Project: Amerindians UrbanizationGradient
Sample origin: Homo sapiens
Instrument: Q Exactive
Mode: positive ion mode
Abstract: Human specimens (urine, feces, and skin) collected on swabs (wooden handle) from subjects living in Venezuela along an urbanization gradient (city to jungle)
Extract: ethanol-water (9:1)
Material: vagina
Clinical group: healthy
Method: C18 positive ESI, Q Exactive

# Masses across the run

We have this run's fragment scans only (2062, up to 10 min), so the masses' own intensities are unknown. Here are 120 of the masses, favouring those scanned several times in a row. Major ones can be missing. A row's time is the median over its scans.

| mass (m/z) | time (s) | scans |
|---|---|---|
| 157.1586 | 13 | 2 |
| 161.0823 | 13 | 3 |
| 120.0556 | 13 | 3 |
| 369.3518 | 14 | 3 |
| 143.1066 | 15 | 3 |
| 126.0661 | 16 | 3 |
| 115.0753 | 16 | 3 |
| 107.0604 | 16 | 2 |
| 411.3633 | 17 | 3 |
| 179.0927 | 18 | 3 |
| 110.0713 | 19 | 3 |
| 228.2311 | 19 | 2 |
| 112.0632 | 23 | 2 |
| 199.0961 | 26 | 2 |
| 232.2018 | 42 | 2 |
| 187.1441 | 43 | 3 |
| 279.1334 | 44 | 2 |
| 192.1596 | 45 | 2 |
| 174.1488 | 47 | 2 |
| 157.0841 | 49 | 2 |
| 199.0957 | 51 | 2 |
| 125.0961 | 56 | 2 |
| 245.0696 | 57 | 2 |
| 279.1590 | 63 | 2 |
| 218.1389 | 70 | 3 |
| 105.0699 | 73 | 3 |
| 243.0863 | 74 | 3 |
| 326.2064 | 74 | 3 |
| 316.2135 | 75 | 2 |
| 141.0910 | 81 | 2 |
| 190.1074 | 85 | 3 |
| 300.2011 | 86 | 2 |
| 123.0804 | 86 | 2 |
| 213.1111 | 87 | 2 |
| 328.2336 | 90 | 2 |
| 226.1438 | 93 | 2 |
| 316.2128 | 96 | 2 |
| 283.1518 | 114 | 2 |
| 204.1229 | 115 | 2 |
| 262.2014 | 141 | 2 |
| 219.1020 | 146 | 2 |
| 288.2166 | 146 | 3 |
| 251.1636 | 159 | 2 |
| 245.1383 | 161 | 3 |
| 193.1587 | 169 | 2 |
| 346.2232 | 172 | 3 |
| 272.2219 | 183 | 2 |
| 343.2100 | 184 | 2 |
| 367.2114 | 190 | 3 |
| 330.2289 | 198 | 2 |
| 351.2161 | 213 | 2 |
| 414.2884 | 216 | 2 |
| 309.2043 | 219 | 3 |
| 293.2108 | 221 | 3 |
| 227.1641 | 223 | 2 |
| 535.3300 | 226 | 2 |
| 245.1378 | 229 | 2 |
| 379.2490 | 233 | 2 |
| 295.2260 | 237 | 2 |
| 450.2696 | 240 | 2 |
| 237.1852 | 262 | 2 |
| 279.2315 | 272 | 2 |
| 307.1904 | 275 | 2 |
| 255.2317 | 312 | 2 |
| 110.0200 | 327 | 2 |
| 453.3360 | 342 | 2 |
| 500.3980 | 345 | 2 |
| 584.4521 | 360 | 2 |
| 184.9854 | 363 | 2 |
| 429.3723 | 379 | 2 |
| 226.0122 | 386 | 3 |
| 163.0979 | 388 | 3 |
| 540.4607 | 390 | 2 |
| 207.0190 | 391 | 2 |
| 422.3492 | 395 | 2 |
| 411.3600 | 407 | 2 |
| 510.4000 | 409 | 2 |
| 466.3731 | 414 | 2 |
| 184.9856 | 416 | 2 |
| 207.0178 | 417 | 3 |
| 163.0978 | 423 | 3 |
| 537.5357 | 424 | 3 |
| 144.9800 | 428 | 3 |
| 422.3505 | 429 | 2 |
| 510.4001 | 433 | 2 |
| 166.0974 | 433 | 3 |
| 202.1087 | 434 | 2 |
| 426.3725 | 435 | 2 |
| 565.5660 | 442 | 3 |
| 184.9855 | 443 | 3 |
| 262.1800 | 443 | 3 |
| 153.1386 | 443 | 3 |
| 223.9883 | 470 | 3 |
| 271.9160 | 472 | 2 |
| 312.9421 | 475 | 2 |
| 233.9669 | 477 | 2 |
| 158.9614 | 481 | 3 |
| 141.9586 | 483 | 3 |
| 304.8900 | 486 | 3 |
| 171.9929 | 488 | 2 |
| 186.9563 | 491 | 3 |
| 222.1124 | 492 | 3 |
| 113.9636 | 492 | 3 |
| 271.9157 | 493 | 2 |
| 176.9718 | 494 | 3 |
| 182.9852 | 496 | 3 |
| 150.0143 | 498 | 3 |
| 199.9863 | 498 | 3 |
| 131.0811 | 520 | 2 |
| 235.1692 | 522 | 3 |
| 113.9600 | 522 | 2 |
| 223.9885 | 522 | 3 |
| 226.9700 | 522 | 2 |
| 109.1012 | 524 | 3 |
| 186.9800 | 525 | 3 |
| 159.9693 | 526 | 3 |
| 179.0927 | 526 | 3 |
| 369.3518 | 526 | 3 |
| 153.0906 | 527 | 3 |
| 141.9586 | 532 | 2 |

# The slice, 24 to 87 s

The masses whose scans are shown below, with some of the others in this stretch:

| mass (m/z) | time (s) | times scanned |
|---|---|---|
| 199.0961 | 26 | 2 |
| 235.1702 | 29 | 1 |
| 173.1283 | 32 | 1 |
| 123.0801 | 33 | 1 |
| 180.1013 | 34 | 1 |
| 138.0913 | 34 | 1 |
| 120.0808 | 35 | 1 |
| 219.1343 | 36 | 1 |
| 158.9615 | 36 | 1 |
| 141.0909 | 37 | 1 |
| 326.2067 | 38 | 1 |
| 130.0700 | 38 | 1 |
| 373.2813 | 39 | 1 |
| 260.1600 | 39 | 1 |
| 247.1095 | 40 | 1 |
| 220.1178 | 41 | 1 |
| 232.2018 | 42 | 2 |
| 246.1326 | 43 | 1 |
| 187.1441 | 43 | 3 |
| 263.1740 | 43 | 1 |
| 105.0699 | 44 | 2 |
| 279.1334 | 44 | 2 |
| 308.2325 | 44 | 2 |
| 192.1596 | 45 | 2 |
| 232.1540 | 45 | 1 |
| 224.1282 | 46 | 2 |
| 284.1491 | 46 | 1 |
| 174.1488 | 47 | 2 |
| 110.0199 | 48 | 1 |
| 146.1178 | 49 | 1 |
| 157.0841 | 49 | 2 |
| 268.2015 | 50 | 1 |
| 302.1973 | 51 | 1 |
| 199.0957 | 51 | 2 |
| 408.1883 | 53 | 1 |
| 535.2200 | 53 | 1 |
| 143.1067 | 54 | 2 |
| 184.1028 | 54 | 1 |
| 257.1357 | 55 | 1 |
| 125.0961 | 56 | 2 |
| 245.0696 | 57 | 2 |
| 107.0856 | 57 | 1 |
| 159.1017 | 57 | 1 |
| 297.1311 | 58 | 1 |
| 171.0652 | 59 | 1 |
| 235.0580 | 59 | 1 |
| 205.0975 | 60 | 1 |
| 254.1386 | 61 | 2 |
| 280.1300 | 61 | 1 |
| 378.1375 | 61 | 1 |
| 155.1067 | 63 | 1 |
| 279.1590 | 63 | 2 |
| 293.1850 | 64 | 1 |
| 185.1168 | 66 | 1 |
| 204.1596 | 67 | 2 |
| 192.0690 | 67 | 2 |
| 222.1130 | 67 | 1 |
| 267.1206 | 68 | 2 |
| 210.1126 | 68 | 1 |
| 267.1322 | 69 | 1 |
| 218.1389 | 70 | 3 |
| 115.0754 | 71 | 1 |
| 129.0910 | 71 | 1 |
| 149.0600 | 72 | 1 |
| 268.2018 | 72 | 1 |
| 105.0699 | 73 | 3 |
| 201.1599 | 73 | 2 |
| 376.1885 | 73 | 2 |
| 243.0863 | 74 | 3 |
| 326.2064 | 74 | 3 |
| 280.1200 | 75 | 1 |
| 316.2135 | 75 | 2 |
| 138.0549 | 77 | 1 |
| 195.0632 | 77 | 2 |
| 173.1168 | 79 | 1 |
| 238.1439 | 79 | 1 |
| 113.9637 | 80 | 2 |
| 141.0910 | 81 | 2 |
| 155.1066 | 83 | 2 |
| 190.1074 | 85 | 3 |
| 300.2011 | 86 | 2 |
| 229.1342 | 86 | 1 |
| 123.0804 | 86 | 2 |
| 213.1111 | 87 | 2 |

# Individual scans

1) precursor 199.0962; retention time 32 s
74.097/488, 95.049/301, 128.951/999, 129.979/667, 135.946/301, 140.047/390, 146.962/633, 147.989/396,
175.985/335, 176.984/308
Ion C10H15O4+, likely [M+H]+ of C10H14O4; structure open. Much of the strong signal is not assigned to this ion.

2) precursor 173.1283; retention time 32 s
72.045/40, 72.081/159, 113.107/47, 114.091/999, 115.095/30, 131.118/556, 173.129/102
Level 2: N-(4-acetamidobutyl)acetamide | C8H16N2O2 | [M+H]+ | N(CCCCNC(C)=O)C(C)=O. (Carboxylic acids and derivatives).
Fragment ions:
- m/z 72.045 C3H6NO+
- m/z 72.081 C4H10N+
- m/z 113.107 C6H13N2+ (loss of C2H4O2)
- m/z 114.091 C6H12NO+ from *CCCCNC(C)=O
- m/z 131.118 C6H15N2O+ (loss of C2H2O)
- m/z 173.129 C8H17N2O2+ (precursor)

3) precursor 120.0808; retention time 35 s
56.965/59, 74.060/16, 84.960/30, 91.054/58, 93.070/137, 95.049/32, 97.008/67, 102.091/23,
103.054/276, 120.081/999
The ion is C8H10N+.
Fragment ions:
- m/z 91.054 C7H7+ (loss of CH3N)
- m/z 93.070 C7H9+ (loss of HCN)
- m/z 103.054 C8H7+ (loss of NH3)
- m/z 120.081 C8H10N+ (precursor)

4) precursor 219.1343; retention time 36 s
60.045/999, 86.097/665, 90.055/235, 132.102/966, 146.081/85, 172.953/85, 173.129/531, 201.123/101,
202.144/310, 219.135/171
C9H18N2O4, seen as [M+H]+. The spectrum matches Serylleucine, CC(C)CC(NC(=O)C(N)CO)C(=O)O (MSI level 2). Stereochemistry is not determined. Belongs to Carboxylic acids and derivatives.
Fragment ions:
- m/z 60.045 C2H6NO+
- m/z 86.097 C5H12N+
- m/z 90.055 C3H8NO2+
- m/z 132.102 C6H14NO2+ (loss of C3H5NO2)
- m/z 173.129 C8H17N2O2+ (loss of CH2O2)
- m/z 201.123 C9H17N2O3+ (loss of H2O)
- m/z 219.135 C9H19N2O4+ (precursor)

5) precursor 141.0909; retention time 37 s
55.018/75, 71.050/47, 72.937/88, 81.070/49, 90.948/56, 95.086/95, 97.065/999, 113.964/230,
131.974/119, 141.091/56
The ion is C8H13O2+.
Structure candidates for C8H12O2 [M+H]+, most likely first:
- ethenyl hex-2-enoate, C=COC(=O)C=CCCC (0.23)
- 6-ethenoxyhex-1-en-3-one, C=COCCCC(=O)C=C (0.07)
- CCCC=CC(=O)CC=O (in silico) (0.05)
- 5-oxooct-6-enal, CC=CC(=O)CCCC=O (0.04)
- ethenyl 4-methylpent-2-enoate, C=COC(=O)C=CC(C)C (0.04)
- none of these (0.57)
Fragment ions:
- m/z 55.018 C3H3O+ (loss of C5H10O)
- m/z 71.050 C4H7O+ (loss of C4H6O)
- m/z 81.070 C6H9+ (loss of C2H4O2)
- m/z 95.086 C7H11+ (loss of CH2O2)
- m/z 97.065 C6H9O+ (loss of C2H4O)
- m/z 141.091 C8H13O2+ (precursor)

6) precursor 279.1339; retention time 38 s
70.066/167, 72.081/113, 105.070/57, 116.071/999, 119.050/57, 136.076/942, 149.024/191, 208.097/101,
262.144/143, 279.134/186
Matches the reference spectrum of tyrosyl-proline. Formula C14H18N2O4, ion [M+H]+, structure NC(Cc1ccc(O)cc1)C(=O)N1CCCC1C(=O)O. Belongs to Carboxylic acids and derivatives.
Fragment ions:
- m/z 70.066 C4H8N+ pyrrolinium (proline/pyrrolidine immonium)
- m/z 72.081 C4H10N+
- m/z 116.071 C5H10NO2+ from *N1CCCC1C(=O)O
- m/z 119.050 C8H7O+
- m/z 136.076 C8H10NO+ tyrosine immonium
- m/z 149.024 C8H5O3+
- m/z 279.134 C14H19N2O4+ (precursor)

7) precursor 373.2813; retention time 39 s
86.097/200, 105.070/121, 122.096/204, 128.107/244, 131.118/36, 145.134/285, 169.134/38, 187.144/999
The ion is C18H37N4O4+. Likely class: Carboxylic acids and derivatives.
Fragment ions:
- m/z 86.097 C5H12N+
- m/z 105.070 C8H9+
- m/z 122.096 C8H12N+
- m/z 128.107 C7H14NO+
- m/z 145.134 C7H17N2O+
- m/z 187.144 C9H19N2O2+

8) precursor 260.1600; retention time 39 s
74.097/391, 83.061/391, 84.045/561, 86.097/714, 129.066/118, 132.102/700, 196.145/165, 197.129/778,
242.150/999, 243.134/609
Ion C11H22N3O4+, likely [M+H]+ of C11H21N3O4; structure open. Likely class: Carboxylic acids and derivatives.
Structure candidates for C11H21N3O4 [M+H]+, most likely first:
- Gln-Ile, CCC(C)C(NC(=O)C(N)CCC(N)=O)C(=O)O (0.10)
- Gln-Leu, CC(C)CC(NC(=O)C(N)CCC(N)=O)C(=O)O (0.06)
- none of these (0.84)
Fragment ions:
- m/z 74.097 C4H12N+
- m/z 83.061 C4H7N2+
- m/z 84.045 C4H6NO+
- m/z 86.097 C5H12N+
- m/z 129.066 C5H9N2O2+
- m/z 132.102 C6H14NO2+
- m/z 196.145 C10H18N3O+ (loss of CH2O2 + H2O)
- m/z 197.129 C10H17N2O2+ (loss of CH5NO2)
- m/z 242.150 C11H20N3O3+ (loss of H2O)
- m/z 243.134 C11H19N2O4+ (loss of NH3)

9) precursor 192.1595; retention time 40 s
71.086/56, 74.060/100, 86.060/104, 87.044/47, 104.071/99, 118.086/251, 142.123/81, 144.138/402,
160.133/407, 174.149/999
Ion C9H22NO3+, likely [M+H]+ of C9H21NO3; structure open.
Structure candidates for C9H21NO3 [M+H]+, most likely first:
- 2-(hydroxymethyl)-2-(3-methylbutylamino)propane-1,3-diol, CC(C)CCNC(CO)(CO)CO (0.24)
- 2-(hydroxymethyl)-2-(pentan-2-ylamino)propane-1,3-diol, CCCC(C)NC(CO)(CO)CO (0.19)
- 2-(hydroxymethyl)-2-(2-methylbutylamino)propane-1,3-diol, CCC(C)CNC(CO)(CO)CO (0.09)
- 4-(3-methylbutylamino)butane-1,2,3-triol, CC(C)CCNCC(O)C(O)CO (0.03)
- none of these (0.45)
Fragment ions:
- m/z 71.086 C5H11+
- m/z 74.060 C3H8NO+
- m/z 86.060 C4H8NO+
- m/z 87.044 C4H7O2+
- m/z 104.071 C4H10NO2+ (loss of C5H12O)
- m/z 118.086 C5H12NO2+ (loss of C4H10O)
- m/z 142.123 C8H16NO+
- m/z 144.138 C8H18NO+ (loss of CH4O2)
- m/z 160.133 C8H18NO2+ (loss of CH4O)
- m/z 174.149 C9H20NO2+ (loss of H2O)

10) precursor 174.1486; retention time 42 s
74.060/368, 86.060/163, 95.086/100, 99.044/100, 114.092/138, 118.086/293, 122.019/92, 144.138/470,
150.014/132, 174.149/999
Elutes with scan 9, and the two masses fit one molecule, C9H21NO3, as [M+H]+ there and [M+H-H2O]+ here. So this ion is probably C9H20NO2+.
Fragment ions:
- m/z 95.086 C7H11+
- m/z 174.149 C9H20NO2+ (precursor)

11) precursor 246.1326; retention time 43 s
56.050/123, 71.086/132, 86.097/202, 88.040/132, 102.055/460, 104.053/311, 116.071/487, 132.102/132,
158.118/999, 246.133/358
Best ion formula, uncertain: C11H20NO5+. Likely class: Carboxylic acids and derivatives.
Fragment ions:
- m/z 56.050 C3H6N+
- m/z 71.086 C5H11+
- m/z 86.097 C5H12N+
- m/z 88.040 C3H6NO2+
- m/z 102.055 C4H8NO2+
- m/z 116.071 C5H10NO2+
- m/z 132.102 C6H14NO2+
- m/z 158.118 C8H16NO2+ (loss of C3H4O3)
- m/z 246.133 C11H20NO5+ (precursor)

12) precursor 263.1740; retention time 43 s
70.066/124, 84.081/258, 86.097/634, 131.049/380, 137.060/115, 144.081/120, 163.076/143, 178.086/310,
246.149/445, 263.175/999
The ion is C15H23N2O2+.
Structure candidates for C15H22N2O2 [M+H]+, most likely first:
- COc1cc(C=CC=NCCCCCN)ccc1O (in silico) (0.18)
- none of these (0.82)
Fragment ions:
- m/z 70.066 C4H8N+
- m/z 84.081 C5H10N+
- m/z 86.097 C5H12N+
- m/z 131.049 C9H7O+
- m/z 137.060 C8H9O2+
- m/z 144.081 C10H10N+
- m/z 163.076 C10H11O2+
- m/z 178.086 C10H12NO2+ (loss of C5H11N)
- m/z 246.149 C15H20NO2+ (loss of NH3)
- m/z 263.175 C15H23N2O2+ (precursor)

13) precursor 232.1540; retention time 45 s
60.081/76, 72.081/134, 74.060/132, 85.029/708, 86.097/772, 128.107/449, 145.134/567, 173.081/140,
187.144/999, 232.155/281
[M+H]+ of CAR 4:0, C11H21NO4 (rule-based lipid annotation).
Fragment ions:
- m/z 60.081 C3H10N+
- m/z 72.081 C4H10N+
- m/z 74.060 C3H8NO+
- m/z 85.029 C4H5O2+
- m/z 86.097 C5H12N+
- m/z 128.107 C7H14NO+
- m/z 173.081 C8H13O4+ (loss of C3H9N)
- m/z 232.155 C11H22NO4+ (precursor)

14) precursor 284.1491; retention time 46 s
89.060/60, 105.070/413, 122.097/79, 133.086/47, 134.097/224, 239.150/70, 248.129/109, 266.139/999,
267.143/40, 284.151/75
Ion C14H22NO5+, likely [M+H]+ of C14H21NO5; structure open.
Structure candidates for C14H21NO5 [M+H]+, most likely first:
- 3,4,5,6-tetrahydroxy-2-(2-phenylethylamino)hexanal, O=CC(NCCc1ccccc1)C(O)C(O)C(O)CO (0.14)
- OCC1OC(O)(CNCCc2ccccc2)C(O)C1O (in silico) (0.05)
- OC1COC(O)(CNCCc2ccccc2)C(O)C1O (in silico) (0.05)
- OCC1(O)OC(CNCCc2ccccc2)C(O)C1O (0.03)
- none of these (0.73)
Fragment ions:
- m/z 89.060 C4H9O2+
- m/z 105.070 C8H9+
- m/z 122.097 C8H12N+
- m/z 133.086 C6H13O3+
- m/z 134.097 C9H12N+
- m/z 248.129 C14H18NO3+ (loss of 2 H2O)
- m/z 266.139 C14H20NO4+ (loss of H2O)
- m/z 284.151 C14H22NO5+ (precursor)

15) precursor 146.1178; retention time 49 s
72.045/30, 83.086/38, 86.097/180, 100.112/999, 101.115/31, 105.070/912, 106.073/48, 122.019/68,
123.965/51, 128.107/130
The ion is C7H16NO2+.
Fragment ions:
- m/z 86.097 C5H12N+ (loss of C2H4O2)
- m/z 100.112 C6H14N+ (loss of CH2O2)
- m/z 128.107 C7H14NO+ (loss of H2O)

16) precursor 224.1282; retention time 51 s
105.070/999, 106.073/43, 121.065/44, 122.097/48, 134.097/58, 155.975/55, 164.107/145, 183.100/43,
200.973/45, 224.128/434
The ion is C12H18NO3+.
Fragment ions:
- m/z 105.070 C8H9+
- m/z 121.065 C8H9O+
- m/z 122.097 C8H12N+
- m/z 134.097 C9H12N+ (loss of C3H6O3)
- m/z 164.107 C10H14NO+ (loss of C2H4O2)
- m/z 224.128 C12H18NO3+ (precursor)

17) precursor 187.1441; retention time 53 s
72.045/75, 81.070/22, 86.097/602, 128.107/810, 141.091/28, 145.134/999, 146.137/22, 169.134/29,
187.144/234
N-(5-acetamidopentyl)acetamide, C9H18N2O2, [M+H]+, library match (level 2). SMILES CC(=O)NCCCCCNC(C)=O. Belongs to Carboxylic acids and derivatives.
Fragment ions:
- m/z 72.045 C3H6NO+
- m/z 86.097 C5H12N+
- m/z 128.107 C7H14NO+ from *CCCCCNC(C)=O
- m/z 145.134 C7H17N2O+ (loss of C2H2O)
- m/z 169.134 C9H17N2O+ (loss of H2O)
- m/z 187.144 C9H19N2O2+ (precursor)

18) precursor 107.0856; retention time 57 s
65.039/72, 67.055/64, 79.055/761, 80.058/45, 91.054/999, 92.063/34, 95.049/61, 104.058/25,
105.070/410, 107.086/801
The ion is C8H11+.
Fragment ions:
- m/z 65.039 C5H5+ (loss of C3H6)
- m/z 67.055 C5H7+ (loss of C3H4)
- m/z 79.055 C6H7+ (loss of C2H4)
- m/z 91.054 C7H7+ (loss of CH4)
- m/z 107.086 C8H11+ (precursor)

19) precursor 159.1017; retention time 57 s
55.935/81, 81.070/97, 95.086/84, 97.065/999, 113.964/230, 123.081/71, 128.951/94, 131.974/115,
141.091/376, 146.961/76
Ion C8H15O3+, likely [M+H]+ of C8H14O3; structure open.
Fragment ions:
- m/z 81.070 C6H9+ (loss of C2H6O3)
- m/z 95.086 C7H11+ (loss of CH2O2 + H2O)
- m/z 97.065 C6H9O+ (loss of C2H6O2)
- m/z 123.081 C8H11O+ (loss of 2 H2O)
- m/z 141.091 C8H13O2+ (loss of H2O)

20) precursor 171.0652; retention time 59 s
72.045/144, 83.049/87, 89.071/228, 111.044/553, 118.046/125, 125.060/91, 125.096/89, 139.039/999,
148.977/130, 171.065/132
Ion C8H11O4+, likely [M+H]+ of C8H10O4; structure open.
Fragment ions:
- m/z 83.049 C5H7O+ (loss of C3H4O3)
- m/z 111.044 C6H7O2+ (loss of C2H4O2)
- m/z 125.060 C7H9O2+ (loss of CH2O2)
- m/z 139.039 C7H7O3+ (loss of CH4O)
- m/z 171.065 C8H11O4+ (precursor)

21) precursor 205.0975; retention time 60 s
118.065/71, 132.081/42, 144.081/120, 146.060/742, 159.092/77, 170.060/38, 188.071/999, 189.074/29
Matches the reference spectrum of Tryptophan. Formula C11H12N2O2, ion [M+H]+, structure NC(Cc1c[nH]c2ccccc12)C(=O)O. The isomer O=C(O)CNCc1c[nH]c2ccccc12 fits about as well. Class: Indoles and derivatives.
Fragment ions:
- m/z 118.065 C8H8N+ (loss of C3H5NO2)
- m/z 132.081 C9H10N+ (loss of C2H3NO2)
- m/z 144.081 C10H10N+ (loss of CH3NO2)
- m/z 146.060 C9H8NO+ (loss of C2H5NO)
- m/z 159.092 C10H11N2+ (loss of CH2O2)
- m/z 170.060 C11H8NO+ (loss of H2O + NH3)
- m/z 188.071 C11H10NO2+ (loss of NH3)

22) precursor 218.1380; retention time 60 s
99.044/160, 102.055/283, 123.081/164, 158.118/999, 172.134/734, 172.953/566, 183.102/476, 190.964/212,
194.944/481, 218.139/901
The ion is C10H20NO4+.
Fragment ions:
- m/z 99.044 C5H7O2+
- m/z 102.055 C4H8NO2+
- m/z 123.081 C8H11O+
- m/z 158.118 C8H16NO2+ (loss of C2H4O2)
- m/z 172.134 C9H18NO2+ (loss of CH2O2)
- m/z 183.102 C10H15O3+ (loss of H2O + NH3)
- m/z 218.139 C10H20NO4+ (precursor)

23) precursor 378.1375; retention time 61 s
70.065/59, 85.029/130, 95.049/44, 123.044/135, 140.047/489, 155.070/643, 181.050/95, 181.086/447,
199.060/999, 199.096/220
[M+NH4]+ of C15H20O10: Glucosyringic acid, COc1cc(C(=O)O)cc(OC)c1OC1OC(CO)C(O)C(O)C1O, or an isomer much like it. Likely class: Tannins.
Structure candidates for C15H20O10 [M+NH4]+, most likely first:
- Glucosyringic acid, COc1cc(C(=O)O)cc(OC)c1OC1OC(CO)C(O)C(O)C1O (0.35)
- Benzoic acid + 1O, 2MeO, O-Hex, COc1cc(C(=O)OC2OC(CO)C(O)C(O)C2O)cc(OC)c1O (0.18)
- none of these (0.47)
Fragment ions:
- m/z 85.029 C4H5O2+
- m/z 95.049 C6H7O+
- m/z 123.044 C7H7O2+
- m/z 140.047 C7H8O3+•
- m/z 155.070 C8H11O3+
- m/z 181.050 C9H9O4+
- m/z 181.086 C10H13O3+
- m/z 199.060 C9H11O5+
- m/z 199.096 C10H15O4+

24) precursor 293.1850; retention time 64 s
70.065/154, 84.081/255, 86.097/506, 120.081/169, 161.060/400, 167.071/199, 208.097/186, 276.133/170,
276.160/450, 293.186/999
The ion is C16H25N2O3+.
Fragment ions:
- m/z 70.065 C4H8N+
- m/z 84.081 C5H10N+
- m/z 86.097 C5H12N+
- m/z 120.081 C8H10N+
- m/z 161.060 C10H9O2+
- m/z 167.071 C9H11O3+
- m/z 208.097 C11H14NO3+ (loss of C5H11N)
- m/z 276.160 C16H22NO3+ (loss of NH3)
- m/z 293.186 C16H25N2O3+ (precursor)

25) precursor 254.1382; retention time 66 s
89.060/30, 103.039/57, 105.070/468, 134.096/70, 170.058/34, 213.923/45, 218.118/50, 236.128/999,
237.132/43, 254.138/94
Ion C13H20NO4+, likely [M+H]+ of C13H19NO4; structure open. Likely class: Benzene and substituted derivatives.
Fragment ions:
- m/z 103.039 C4H7O3+
- m/z 105.070 C8H9+
- m/z 134.096 C9H12N+
- m/z 218.118 C13H16NO2+ (loss of 2 H2O)
- m/z 236.128 C13H18NO3+ (loss of H2O)
- m/z 254.138 C13H20NO4+ (precursor)

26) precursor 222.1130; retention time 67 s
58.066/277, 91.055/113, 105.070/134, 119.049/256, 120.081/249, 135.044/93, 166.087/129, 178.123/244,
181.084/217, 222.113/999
The ion is C12H16NO3+.
Fragment ions:
- m/z 58.066 C3H8N+
- m/z 91.055 C7H7+
- m/z 105.070 C8H9+
- m/z 119.049 C8H7O+
- m/z 120.081 C8H10N+
- m/z 135.044 C8H7O2+ (loss of C4H9NO)
- m/z 166.087 C9H12NO2+ (loss of C3H4O)
- m/z 178.123 C11H16NO+ (loss of CO2)
- m/z 222.113 C12H16NO3+ (precursor)

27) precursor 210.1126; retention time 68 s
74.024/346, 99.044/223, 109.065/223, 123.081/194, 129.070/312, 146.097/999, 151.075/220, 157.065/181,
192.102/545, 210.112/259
Ion C11H16NO3+, likely [M+H]+ of C11H15NO3; structure open.
Fragment ions:
- m/z 74.024 C2H4NO2+
- m/z 99.044 C5H7O2+
- m/z 109.065 C7H9O+
- m/z 123.081 C8H11O+ (loss of C3H5NO2)
- m/z 129.070 C10H9+
- m/z 146.097 C10H12N+ (loss of CH2O2 + H2O)
- m/z 151.075 C9H11O2+ (loss of C2H5NO)
- m/z 157.065 C11H9O+ (loss of 2 H2O + NH3)
- m/z 192.102 C11H14NO2+ (loss of H2O)
- m/z 210.112 C11H16NO3+ (precursor)

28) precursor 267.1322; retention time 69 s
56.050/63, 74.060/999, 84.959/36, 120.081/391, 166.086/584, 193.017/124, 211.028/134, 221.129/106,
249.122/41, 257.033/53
Level 3: C13H18N2O4 | [M+H]+ | H-Thr-Phe-OH or isomer | CC(O)C(N)C(=O)NC(Cc1ccccc1)C(=O)O. Compound class: Organic acids and derivatives / Carboxylic acids and derivatives.
Fragment ions:
- m/z 56.050 C3H6N+
- m/z 74.060 C3H8NO+
- m/z 120.081 C8H10N+
- m/z 166.086 C9H12NO2+
- m/z 221.129 C12H17N2O2+ (loss of CH2O2)

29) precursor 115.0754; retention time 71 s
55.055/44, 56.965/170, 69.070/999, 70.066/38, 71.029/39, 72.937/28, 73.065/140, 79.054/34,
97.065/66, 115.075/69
Ion C6H11O2+, likely [M+H]+ of C6H10O2; structure open. Likely class: Lactones.
Structure candidates for C6H10O2 [M+H]+, most likely first:
- Caprolactone, O=C1CCCCCO1 (0.27)
- 5-Hexanolide, CC1CCCC(=O)O1 (0.05)
- Gamma-Caprolactone, CCC1CCC(=O)O1 (0.04)
- none of these (0.64)
Fragment ions:
- m/z 55.055 C4H7+ (loss of C2H4O2)
- m/z 69.070 C5H9+ (loss of CH2O2)
- m/z 73.065 C4H9O+ (loss of C2H2O)
- m/z 97.065 C6H9O+ (loss of H2O)
- m/z 115.075 C6H11O2+ (precursor)

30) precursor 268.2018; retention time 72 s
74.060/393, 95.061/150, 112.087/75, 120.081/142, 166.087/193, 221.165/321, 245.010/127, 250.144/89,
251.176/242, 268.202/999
The ion is C14H26N3O2+.
Fragment ions:
- m/z 74.060 C3H8NO+
- m/z 95.061 C5H7N2+
- m/z 112.087 C5H10N3+
- m/z 120.081 C8H10N+
- m/z 166.087 C9H12NO2+
- m/z 221.165 C13H21N2O+ (loss of CH5NO)
- m/z 251.176 C14H23N2O2+ (loss of NH3)
- m/z 268.202 C14H26N3O2+ (precursor)

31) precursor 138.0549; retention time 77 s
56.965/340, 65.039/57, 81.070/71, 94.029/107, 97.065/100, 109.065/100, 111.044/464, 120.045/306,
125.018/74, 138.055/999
The ion is C7H8NO2+.
Fragment ions:
- m/z 65.039 C5H5+ (loss of C2H3NO2)
- m/z 94.029 C5H4NO+ (loss of C2H4O)
- m/z 111.044 C6H7O2+ (loss of HCN)
- m/z 120.045 C7H6NO+ (loss of H2O)
- m/z 138.055 C7H8NO2+ (precursor)

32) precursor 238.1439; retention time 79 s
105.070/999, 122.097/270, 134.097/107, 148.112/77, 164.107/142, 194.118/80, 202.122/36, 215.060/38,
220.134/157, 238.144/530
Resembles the [M+H]+ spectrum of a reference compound (OCC(O)C(O)C(O)CNCCc1ccccc1, m/z 256.1543); the precursor differs by -H2O. That gives C13H20NO3+. Most simply water lost: an anhydro form, or an in-source dehydration ion of the same compound, position undetermined. The scaffold is a hypothesis.
Fragment ions:
- m/z 105.070 C8H9+
- m/z 122.097 C8H12N+
- m/z 134.097 C9H12N+
- m/z 148.112 C10H14N+ (loss of C3H6O3)
- m/z 164.107 C10H14NO+ (loss of C3H6O2)
- m/z 202.122 C13H16NO+ (loss of 2 H2O)
- m/z 220.134 C13H18NO2+ (loss of H2O)
- m/z 238.144 C13H20NO3+ (precursor)

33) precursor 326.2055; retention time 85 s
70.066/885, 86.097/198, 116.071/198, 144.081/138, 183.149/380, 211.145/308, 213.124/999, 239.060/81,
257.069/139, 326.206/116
[M+H]+ of C16H27N3O4; a weak lead is Ile-Pro-Pro, CCC(C)C(N)C(=O)N1CCCC1C(=O)N1CCCC1C(=O)O or something close to it. Likely class: Polypeptides.
Fragment ions:
- m/z 70.066 C4H8N+
- m/z 86.097 C5H12N+
- m/z 116.071 C5H10NO2+
- m/z 144.081 C10H10N+
- m/z 183.149 C10H19N2O+
- m/z 211.145 C11H19N2O2+
- m/z 213.124 C10H17N2O3+
- m/z 326.206 C16H28N3O4+ (precursor)

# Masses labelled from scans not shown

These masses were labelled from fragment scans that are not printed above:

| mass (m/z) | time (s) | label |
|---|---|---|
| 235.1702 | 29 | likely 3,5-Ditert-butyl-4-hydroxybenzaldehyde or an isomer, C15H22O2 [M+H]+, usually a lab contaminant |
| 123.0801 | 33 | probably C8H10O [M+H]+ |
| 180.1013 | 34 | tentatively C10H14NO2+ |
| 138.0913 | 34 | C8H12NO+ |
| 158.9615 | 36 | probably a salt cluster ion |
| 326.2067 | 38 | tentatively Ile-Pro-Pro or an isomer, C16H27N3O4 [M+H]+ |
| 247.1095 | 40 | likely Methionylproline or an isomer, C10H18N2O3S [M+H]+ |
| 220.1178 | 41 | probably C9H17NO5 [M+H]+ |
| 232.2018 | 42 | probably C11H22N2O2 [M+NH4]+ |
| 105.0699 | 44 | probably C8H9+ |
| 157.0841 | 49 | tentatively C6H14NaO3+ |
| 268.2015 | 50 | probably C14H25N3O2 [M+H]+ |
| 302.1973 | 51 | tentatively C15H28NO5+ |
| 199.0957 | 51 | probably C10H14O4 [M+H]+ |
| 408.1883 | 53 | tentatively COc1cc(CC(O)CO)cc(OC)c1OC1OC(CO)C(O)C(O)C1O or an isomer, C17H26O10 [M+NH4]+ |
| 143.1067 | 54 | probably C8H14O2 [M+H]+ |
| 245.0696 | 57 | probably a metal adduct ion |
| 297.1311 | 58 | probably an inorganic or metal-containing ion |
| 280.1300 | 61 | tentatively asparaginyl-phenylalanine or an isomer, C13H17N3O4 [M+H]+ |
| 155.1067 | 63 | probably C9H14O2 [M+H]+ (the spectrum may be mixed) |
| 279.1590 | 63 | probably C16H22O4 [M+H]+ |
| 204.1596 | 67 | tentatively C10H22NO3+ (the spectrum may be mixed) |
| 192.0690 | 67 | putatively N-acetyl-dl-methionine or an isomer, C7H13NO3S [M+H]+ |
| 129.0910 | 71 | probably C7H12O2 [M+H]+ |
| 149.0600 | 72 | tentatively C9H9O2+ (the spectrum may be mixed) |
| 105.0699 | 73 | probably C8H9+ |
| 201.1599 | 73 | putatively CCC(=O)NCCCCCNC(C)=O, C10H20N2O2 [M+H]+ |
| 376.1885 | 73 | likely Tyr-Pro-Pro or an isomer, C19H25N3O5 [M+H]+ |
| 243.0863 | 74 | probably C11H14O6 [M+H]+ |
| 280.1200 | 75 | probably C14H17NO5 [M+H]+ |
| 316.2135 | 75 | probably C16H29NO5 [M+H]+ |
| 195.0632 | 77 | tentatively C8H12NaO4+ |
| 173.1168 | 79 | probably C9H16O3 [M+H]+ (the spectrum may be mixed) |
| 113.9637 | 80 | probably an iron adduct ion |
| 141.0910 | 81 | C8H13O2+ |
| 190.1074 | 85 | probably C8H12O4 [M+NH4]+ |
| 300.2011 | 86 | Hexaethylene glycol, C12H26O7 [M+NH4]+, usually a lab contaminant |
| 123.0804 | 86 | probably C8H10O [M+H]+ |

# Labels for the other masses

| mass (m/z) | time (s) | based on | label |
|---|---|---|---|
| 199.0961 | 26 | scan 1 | probably C10H14O4 [M+H]+ (the spectrum may be mixed) |
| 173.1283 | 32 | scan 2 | putatively N-(4-acetamidobutyl)acetamide, C8H16N2O2 [M+H]+ |
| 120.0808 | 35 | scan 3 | C8H10N+ |
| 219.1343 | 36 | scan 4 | putatively Serylleucine or an isomer, C9H18N2O4 [M+H]+ |
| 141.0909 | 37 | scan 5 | C8H13O2+ |
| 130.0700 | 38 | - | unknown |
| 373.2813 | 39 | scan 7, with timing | probably [2M+H]+ of the molecule that gives 187.1441 (putatively N-(5-acetamidopentyl)acetamide) |
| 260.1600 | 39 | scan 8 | probably C11H21N3O4 [M+H]+ |
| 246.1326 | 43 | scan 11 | tentatively C11H20NO5+ |
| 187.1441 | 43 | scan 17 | putatively N-(5-acetamidopentyl)acetamide, C9H18N2O2 [M+H]+ |
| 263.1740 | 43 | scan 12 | C15H23N2O2+ |
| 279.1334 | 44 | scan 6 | putatively tyrosyl-proline, C14H18N2O4 [M+H]+ |
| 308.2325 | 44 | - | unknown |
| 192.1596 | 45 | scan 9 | probably C9H21NO3 [M+H]+ |
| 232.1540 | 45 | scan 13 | CAR 4:0, C11H21NO4 [M+H]+ |
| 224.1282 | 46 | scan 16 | C12H18NO3+ |
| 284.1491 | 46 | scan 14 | probably C14H21NO5 [M+H]+ |
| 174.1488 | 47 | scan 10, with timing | probably [M+H-H2O]+ of the molecule that gives 192.1596 (C9H21NO3) |
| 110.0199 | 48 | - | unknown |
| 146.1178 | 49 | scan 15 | C7H16NO2+ |
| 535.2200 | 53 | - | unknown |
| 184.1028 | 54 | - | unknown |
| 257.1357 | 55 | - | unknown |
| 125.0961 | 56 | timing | probably [M+H-H2O]+ of the molecule that gives 143.1067 (C8H14O2) |
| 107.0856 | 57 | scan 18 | C8H11+ |
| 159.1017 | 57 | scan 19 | probably C8H14O3 [M+H]+ |
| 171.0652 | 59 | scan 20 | probably C8H10O4 [M+H]+ |
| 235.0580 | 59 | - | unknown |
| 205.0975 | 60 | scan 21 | putatively Tryptophan or an isomer, C11H12N2O2 [M+H]+ |
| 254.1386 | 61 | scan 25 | probably C13H19NO4 [M+H]+ |
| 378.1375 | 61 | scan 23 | Glucosyringic acid or an isomer, C15H20O10 [M+NH4]+ |
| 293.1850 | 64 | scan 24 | C16H25N2O3+ |
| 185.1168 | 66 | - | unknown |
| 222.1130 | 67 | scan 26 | C12H16NO3+ |
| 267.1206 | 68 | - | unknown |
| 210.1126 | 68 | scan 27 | probably C11H15NO3 [M+H]+ |
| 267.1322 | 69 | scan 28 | tentatively H-Thr-Phe-OH or an isomer, C13H18N2O4 [M+H]+ |
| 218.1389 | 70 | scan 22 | C10H20NO4+ |
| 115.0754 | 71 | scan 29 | probably C6H10O2 [M+H]+ |
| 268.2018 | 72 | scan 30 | C14H26N3O2+ |
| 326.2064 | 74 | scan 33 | tentatively Ile-Pro-Pro or an isomer, C16H27N3O4 [M+H]+ |
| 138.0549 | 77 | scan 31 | C7H8NO2+ |
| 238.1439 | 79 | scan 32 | C13H20NO3+ |
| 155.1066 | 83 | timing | probably [M+H-H2O]+ of the molecule that gives 173.1168 (C9H16O3) |
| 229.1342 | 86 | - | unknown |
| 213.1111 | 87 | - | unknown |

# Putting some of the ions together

- At 43 s, 2 masses probably come from one molecule, putatively N-(5-acetamidopentyl)acetamide (C9H18N2O2): 187.1441 [M+H]+ and 373.2813 [2M+H]+.
- At 45 s, 2 masses probably come from one molecule, C9H21NO3: 192.1596 [M+H]+ and 174.1488 [M+H-H2O]+.
- At 54 s, 2 masses probably come from one molecule, C8H14O2: 143.1067 [M+H]+ and 125.0961 [M+H-H2O]+.
- At 79 s, 2 masses probably come from one molecule, C9H16O3: 173.1168 [M+H]+ and 155.1066 [M+H-H2O]+.